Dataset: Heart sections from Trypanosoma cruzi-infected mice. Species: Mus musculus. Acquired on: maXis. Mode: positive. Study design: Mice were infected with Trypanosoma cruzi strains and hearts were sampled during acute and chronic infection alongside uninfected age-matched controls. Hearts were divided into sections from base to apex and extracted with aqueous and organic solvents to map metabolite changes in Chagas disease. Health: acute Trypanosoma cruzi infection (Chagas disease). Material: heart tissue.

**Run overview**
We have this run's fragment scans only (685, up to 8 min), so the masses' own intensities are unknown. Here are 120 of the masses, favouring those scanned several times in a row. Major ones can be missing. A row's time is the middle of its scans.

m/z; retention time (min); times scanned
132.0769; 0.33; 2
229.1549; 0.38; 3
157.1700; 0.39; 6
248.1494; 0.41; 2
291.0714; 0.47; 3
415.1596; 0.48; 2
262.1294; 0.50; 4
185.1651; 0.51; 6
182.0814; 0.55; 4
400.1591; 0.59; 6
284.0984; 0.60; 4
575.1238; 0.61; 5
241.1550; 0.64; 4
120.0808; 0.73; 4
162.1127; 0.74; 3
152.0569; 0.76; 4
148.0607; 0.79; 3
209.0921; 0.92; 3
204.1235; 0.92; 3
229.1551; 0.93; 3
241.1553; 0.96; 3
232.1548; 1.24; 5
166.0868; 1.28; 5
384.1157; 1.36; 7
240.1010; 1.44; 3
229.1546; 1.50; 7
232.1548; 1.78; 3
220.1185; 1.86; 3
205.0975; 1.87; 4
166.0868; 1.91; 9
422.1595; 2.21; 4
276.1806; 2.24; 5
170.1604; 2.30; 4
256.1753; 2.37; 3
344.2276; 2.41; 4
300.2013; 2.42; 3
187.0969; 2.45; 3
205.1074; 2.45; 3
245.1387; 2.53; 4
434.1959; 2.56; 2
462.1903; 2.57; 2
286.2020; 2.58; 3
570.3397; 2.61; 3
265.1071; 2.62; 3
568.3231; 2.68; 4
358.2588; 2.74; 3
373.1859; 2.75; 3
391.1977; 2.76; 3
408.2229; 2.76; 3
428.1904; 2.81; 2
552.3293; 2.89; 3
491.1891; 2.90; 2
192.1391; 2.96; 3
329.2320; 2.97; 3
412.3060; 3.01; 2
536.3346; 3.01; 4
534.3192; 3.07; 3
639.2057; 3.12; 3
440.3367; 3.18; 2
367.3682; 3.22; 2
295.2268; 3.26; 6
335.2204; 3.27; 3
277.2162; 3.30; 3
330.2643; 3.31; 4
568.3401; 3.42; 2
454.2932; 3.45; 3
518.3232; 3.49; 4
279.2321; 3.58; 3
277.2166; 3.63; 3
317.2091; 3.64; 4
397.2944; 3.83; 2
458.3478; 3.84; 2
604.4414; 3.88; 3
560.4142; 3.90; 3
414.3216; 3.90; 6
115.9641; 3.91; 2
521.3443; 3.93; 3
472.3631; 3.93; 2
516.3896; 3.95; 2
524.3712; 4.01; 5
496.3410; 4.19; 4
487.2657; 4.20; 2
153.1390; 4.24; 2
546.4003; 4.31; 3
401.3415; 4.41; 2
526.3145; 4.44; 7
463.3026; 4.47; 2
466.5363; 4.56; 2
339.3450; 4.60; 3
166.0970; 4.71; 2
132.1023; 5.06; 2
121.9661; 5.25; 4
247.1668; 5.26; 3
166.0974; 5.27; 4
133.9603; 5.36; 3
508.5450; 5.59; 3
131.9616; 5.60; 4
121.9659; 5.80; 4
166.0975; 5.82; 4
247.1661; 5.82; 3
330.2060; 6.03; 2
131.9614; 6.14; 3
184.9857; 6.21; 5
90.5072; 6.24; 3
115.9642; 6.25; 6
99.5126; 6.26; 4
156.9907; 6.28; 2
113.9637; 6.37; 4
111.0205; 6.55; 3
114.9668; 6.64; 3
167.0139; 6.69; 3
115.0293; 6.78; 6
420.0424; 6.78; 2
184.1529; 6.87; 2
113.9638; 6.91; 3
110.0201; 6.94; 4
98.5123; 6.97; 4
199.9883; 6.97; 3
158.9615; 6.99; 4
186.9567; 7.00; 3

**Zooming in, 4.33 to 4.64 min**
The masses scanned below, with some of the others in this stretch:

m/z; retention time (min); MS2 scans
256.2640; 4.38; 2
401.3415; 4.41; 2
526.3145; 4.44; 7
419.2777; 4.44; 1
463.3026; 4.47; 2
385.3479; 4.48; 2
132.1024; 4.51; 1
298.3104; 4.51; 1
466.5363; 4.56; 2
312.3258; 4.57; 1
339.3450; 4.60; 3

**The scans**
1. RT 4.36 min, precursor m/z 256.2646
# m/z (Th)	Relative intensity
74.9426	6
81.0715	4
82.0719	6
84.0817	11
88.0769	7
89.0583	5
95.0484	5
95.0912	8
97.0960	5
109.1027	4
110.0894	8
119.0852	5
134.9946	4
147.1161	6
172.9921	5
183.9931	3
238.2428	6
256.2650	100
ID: Ion formula probably C16H34NO+. A better scan would help confirm this.

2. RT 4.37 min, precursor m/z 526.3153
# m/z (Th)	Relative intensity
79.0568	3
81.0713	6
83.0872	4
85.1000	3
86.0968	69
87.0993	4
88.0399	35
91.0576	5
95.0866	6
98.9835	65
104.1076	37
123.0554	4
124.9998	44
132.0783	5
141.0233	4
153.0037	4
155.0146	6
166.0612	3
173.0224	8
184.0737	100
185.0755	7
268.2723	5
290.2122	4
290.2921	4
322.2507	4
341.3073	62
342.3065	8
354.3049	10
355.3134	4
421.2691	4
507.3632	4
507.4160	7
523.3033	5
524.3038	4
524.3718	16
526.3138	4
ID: Probably LPS 18:0, C24H48NO9P, as [M+H]+. (p = 0.82).
Peaks:
  m/z 526.3138 C24H49NO9P+ precursor
  m/z 421.2691 C21H42O6P+ loss of C3H7NO3
  m/z 341.3073 C21H41O3+ loss of C3H8NO6P
  m/z 124.9998 C2H6O4P+
  m/z 104.1076 C5H14NO+
  m/z 98.9835 H4O4P+
  m/z 95.0866 C7H11+
  m/z 88.0399 C3H6NO2+
  m/z 86.0968 C5H12N+
  m/z 81.0713 C6H9+

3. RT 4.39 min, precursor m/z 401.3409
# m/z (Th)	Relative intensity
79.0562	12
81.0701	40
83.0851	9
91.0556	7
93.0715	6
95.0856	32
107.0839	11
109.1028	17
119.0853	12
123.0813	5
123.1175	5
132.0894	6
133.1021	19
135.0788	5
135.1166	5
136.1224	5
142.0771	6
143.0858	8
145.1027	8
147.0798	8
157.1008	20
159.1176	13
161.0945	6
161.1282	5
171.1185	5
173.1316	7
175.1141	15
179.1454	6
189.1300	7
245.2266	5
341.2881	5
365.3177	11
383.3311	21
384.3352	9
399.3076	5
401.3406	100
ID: [M+H]+ of C27H44O2; probably 7-Oxocholesterol, CC(C)CCCC(C)C1CCC2C3C(=O)C=C4CC(O)CCC4(C)C3CCC12C or a near isomer. (p = 0.82). Class: Steroids and steroid derivatives.
Chance of each structure for C27H44O2 [M+H]+:
  0.44 7-Oxocholesterol, CC(C)CCCC(C)C1CCC2C3C(=O)C=C4CC(O)CCC4(C)C3CCC12C
  0.15 alfacalcidol, C=C1C(=CC=C2CCCC3(C)C2CCC3C(C)CCCC(C)C)CC(O)CC1O
  0.07 CC(C)CCCC(C)C1CCC2C3C(C=O)=C4CC(O)CCC4(C)C3CCC12C
  0.34 not listed
Peaks:
  m/z 401.3406 C27H45O2+ precursor
  m/z 383.3311 C27H43O+ loss of H2O
  m/z 365.3177 C27H41+ loss of 2 H2O
  m/z 245.2266 C18H29+ loss of C9H16O2
  m/z 173.1316 C13H17+
  m/z 161.0945 C11H13O+
  m/z 159.1176 C12H15+
  m/z 157.1008 C12H13+
  m/z 147.0798 C10H11O+
  m/z 143.0858 C11H11+
  m/z 135.1166 C10H15+
  m/z 135.0788 C9H11O+
  m/z 133.1021 C10H13+
  m/z 123.1175 C9H15+
  m/z 123.0813 C8H11O+
  m/z 119.0853 C9H11+
  m/z 107.0839 C8H11+
  m/z 95.0856 C7H11+
  m/z 91.0556 C7H7+
  m/z 83.0851 C6H11+
  m/z 81.0701 C6H9+

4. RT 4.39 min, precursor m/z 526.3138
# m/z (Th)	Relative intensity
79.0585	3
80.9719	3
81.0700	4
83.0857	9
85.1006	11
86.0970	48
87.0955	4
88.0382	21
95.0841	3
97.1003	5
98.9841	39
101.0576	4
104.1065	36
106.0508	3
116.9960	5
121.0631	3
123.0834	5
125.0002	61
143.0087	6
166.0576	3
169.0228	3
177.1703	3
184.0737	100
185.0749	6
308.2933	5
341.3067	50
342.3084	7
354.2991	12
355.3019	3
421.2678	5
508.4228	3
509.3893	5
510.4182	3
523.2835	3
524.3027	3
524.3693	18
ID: Probably LPS 18:0, C24H48NO9P, as [M+H]+. (p = 0.82).
Peaks:
  m/z 421.2678 C21H42O6P+ loss of C3H7NO3
  m/z 354.2991 C21H40NO3+ loss of C3H9O6P
  m/z 341.3067 C21H41O3+ loss of C3H8NO6P
  m/z 308.2933 C20H38NO+
  m/z 143.0087 C2H8O5P+
  m/z 125.0002 C2H6O4P+
  m/z 104.1065 C5H14NO+
  m/z 98.9841 H4O4P+
  m/z 97.1003 C7H13+
  m/z 88.0382 C3H6NO2+
  m/z 86.0970 C5H12N+
  m/z 85.1006 C6H13+
  m/z 83.0857 C6H11+

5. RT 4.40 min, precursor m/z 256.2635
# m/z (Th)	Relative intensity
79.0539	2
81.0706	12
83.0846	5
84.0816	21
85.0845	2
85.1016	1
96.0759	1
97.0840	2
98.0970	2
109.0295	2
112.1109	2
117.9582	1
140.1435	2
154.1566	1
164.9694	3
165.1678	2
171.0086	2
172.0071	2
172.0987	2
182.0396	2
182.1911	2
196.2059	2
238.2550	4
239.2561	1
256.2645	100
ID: Ion formula probably C16H34NO+. (p = 0.78).
Peaks:
  m/z 256.2645 C16H34NO+ precursor
  m/z 196.2059 C13H26N+ loss of C3H8O
  m/z 182.1911 C12H24N+ loss of C4H10O
  m/z 140.1435 C9H18N+ loss of C7H16O
  m/z 112.1109 C7H14N+ loss of C9H20O
  m/z 98.0970 C6H12N+ loss of C10H22O
  m/z 85.1016 C6H13+ loss of C10H21NO
  m/z 84.0816 C5H10N+ loss of C11H24O
  m/z 83.0846 C6H11+ loss of C10H23NO
  m/z 81.0706 C6H9+
  m/z 79.0539 C6H7+

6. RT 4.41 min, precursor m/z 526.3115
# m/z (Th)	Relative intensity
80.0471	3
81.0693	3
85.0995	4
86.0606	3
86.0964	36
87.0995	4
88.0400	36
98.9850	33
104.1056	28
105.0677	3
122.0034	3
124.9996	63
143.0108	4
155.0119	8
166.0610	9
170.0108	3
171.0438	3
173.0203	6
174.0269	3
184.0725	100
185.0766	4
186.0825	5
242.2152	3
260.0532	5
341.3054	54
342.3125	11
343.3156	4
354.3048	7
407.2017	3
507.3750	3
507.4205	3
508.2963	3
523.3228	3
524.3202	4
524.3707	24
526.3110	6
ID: Probably LPS 18:0, C24H48NO9P, as [M+H]+. (p = 0.82).
Peaks:
  m/z 526.3110 C24H49NO9P+ precursor
  m/z 341.3054 C21H41O3+ loss of C3H8NO6P
  m/z 184.0725 C5H15NO4P+
  m/z 173.0203 C3H10O6P+
  m/z 166.0610 C5H13NO3P+
  m/z 124.9996 C2H6O4P+
  m/z 104.1056 C5H14NO+
  m/z 98.9850 H4O4P+
  m/z 88.0400 C3H6NO2+
  m/z 86.0964 C5H12N+
  m/z 85.0995 C6H13+

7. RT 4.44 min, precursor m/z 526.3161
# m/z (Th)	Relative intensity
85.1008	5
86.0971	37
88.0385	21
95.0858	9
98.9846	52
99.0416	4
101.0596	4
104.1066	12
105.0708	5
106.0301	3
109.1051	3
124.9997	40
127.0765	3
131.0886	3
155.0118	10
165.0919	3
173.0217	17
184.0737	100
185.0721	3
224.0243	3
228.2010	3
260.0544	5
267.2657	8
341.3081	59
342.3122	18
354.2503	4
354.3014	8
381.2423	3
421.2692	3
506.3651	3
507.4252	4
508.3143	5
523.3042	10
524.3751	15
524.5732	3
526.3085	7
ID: Probably LPS 18:0, C24H48NO9P, as [M+H]+. (p = 0.81).
Peaks:
  m/z 526.3085 C24H49NO9P+ precursor
  m/z 354.3014 C21H40NO3+ loss of C3H9O6P
  m/z 267.2657 C18H35O+
  m/z 124.9997 C2H6O4P+
  m/z 105.0708 C8H9+
  m/z 104.1066 C5H14NO+
  m/z 98.9846 H4O4P+
  m/z 95.0858 C7H11+
  m/z 88.0385 C3H6NO2+
  m/z 86.0971 C5H12N+
  m/z 85.1008 C6H13+

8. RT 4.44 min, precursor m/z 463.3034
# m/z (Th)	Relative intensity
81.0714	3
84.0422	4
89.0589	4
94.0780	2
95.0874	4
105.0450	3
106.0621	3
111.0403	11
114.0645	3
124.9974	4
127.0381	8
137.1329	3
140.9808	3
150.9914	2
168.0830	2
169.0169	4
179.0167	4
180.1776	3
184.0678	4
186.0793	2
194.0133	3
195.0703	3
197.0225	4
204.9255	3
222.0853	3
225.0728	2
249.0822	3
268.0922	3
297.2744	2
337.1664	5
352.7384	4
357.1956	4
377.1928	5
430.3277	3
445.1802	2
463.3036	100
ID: Small ions: 137.1329 C10H17+, 114.0645 C4H8N3O+, 89.0589 C4H9O2+, 81.0714 C6H9+. Often a marker: 89.0589 (polyethylene glycol unit); isomers are possible. Formula: undetermined. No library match.

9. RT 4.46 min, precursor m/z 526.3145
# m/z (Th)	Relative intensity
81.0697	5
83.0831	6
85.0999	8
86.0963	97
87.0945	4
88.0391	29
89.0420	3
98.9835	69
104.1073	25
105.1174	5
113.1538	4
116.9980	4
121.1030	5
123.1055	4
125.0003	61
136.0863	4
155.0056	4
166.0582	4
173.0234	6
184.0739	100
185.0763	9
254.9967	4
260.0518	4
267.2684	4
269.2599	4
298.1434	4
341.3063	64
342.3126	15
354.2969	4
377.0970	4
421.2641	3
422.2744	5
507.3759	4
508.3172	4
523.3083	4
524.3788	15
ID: Probably LPS 18:0, C24H48NO9P, as [M+H]+. (p = 0.81).
Peaks:
  m/z 341.3063 C21H41O3+ loss of C3H8NO6P
  m/z 125.0003 C2H6O4P+
  m/z 104.1073 C5H14NO+
  m/z 98.9835 H4O4P+
  m/z 88.0391 C3H6NO2+
  m/z 86.0963 C5H12N+
  m/z 85.0999 C6H13+
  m/z 81.0697 C6H9+

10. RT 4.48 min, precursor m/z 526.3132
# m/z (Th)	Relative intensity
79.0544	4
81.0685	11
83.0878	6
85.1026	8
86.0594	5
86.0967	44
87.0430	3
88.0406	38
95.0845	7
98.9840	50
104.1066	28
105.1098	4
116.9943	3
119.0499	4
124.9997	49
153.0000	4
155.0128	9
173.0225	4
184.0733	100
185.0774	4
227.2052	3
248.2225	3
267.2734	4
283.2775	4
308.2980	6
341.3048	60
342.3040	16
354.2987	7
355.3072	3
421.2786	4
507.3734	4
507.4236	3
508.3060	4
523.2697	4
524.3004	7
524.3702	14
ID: Probably LPS 18:0, C24H48NO9P, as [M+H]+. (p = 0.82).
Peaks:
  m/z 508.3060 C24H47NO8P+ loss of H2O
  m/z 354.2987 C21H40NO3+ loss of C3H9O6P
  m/z 341.3048 C21H41O3+ loss of C3H8NO6P
  m/z 184.0733 C5H15NO4P+
  m/z 124.9997 C2H6O4P+
  m/z 104.1066 C5H14NO+
  m/z 98.9840 H4O4P+
  m/z 95.0845 C7H11+
  m/z 88.0406 C3H6NO2+
  m/z 86.0967 C5H12N+
  m/z 86.0594 C4H8NO+
  m/z 85.1026 C6H13+
  m/z 81.0685 C6H9+

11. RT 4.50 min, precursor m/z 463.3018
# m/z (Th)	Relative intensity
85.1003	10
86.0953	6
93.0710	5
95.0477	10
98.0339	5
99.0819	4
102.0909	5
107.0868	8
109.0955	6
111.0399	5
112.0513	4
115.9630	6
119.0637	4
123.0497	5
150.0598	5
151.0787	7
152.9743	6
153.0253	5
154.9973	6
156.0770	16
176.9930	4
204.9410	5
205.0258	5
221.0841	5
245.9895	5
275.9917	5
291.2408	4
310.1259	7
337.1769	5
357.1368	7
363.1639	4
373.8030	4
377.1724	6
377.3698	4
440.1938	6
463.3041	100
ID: Small ions: 107.0868 C8H11+, 93.0710 C7H9+, 86.0953 C5H12N+, 85.1003 C6H13+. Often a marker: 86.0953 (leucine or isoleucine immonium); isomers are possible. Formula: undetermined. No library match.

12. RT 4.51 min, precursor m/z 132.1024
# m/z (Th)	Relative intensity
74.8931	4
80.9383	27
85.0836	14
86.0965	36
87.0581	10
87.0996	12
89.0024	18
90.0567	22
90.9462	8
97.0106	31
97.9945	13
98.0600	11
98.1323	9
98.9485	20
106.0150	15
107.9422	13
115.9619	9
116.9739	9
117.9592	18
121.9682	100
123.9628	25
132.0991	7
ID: Likely formula C6H13NO2 ([M+H]+, ion C6H14NO2+). Much of the strong signal is not assigned to this ion.

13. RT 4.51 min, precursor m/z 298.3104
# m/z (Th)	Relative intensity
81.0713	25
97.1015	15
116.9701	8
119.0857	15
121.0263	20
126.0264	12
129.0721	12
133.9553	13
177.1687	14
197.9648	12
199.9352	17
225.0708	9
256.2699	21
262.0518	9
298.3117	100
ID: Ion formula probably C19H40NO+. A better scan would help confirm this.

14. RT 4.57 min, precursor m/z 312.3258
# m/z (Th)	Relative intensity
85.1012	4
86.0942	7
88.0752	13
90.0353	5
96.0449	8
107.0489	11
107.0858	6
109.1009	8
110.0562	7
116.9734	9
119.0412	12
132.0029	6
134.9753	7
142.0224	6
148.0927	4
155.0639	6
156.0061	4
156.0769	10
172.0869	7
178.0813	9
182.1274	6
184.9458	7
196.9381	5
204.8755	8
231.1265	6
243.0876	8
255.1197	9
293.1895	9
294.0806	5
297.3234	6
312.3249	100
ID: Ion formula probably C20H42NO+. A better scan would help confirm this.

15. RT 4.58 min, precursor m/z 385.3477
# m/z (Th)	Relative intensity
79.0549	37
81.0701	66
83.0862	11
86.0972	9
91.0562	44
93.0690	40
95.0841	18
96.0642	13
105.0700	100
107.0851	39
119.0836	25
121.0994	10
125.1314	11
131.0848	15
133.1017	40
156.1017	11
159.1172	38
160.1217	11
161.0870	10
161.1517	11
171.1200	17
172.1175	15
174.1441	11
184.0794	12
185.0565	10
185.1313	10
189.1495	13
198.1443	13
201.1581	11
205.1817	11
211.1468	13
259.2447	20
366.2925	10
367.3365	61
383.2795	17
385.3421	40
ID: Ion formula C27H45O+; adduct and structure open. (p = 0.99). Class: Steroids and steroid derivatives.
Peaks:
  m/z 385.3421 C27H45O+ precursor
  m/z 367.3365 C27H43+ loss of H2O
  m/z 211.1468 C16H19+
  m/z 185.1313 C14H17+
  m/z 159.1172 C12H15+
  m/z 133.1017 C10H13+
  m/z 131.0848 C10H11+
  m/z 125.1314 C9H17+
  m/z 121.0994 C9H13+
  m/z 119.0836 C9H11+
  m/z 107.0851 C8H11+
  m/z 105.0700 C8H9+
  m/z 95.0841 C7H11+
  m/z 93.0690 C7H9+
  m/z 83.0862 C6H11+
  m/z 81.0701 C6H9+
  m/z 79.0549 C6H7+

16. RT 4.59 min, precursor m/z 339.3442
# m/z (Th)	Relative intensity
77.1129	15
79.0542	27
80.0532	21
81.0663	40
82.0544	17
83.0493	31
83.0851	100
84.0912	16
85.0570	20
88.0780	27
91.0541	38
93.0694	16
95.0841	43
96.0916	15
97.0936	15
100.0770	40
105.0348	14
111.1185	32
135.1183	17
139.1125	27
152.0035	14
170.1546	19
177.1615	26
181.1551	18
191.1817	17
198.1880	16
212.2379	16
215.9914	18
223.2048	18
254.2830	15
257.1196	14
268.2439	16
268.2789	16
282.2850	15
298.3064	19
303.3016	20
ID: Ion formula probably C22H44NO+. The selected precursor is its M+1 isotope peak.

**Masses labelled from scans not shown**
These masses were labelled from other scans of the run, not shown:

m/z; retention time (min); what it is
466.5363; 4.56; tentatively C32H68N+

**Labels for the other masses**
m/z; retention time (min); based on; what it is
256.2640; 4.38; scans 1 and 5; tentatively C16H34NO+
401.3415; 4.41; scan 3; likely 7-Oxocholesterol or an isomer, C27H44O2 [M+H]+
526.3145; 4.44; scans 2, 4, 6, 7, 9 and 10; likely LPS 18:0, C24H48NO9P [M+H]+
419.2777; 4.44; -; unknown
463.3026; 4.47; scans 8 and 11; unknown
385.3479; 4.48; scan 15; C27H45O+
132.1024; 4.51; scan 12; probably C6H13NO2 [M+H]+ (the spectrum may be mixed)
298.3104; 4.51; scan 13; tentatively C19H40NO+
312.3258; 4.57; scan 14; tentatively C20H42NO+
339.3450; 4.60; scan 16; perhaps an isotope peak of C22H44NO+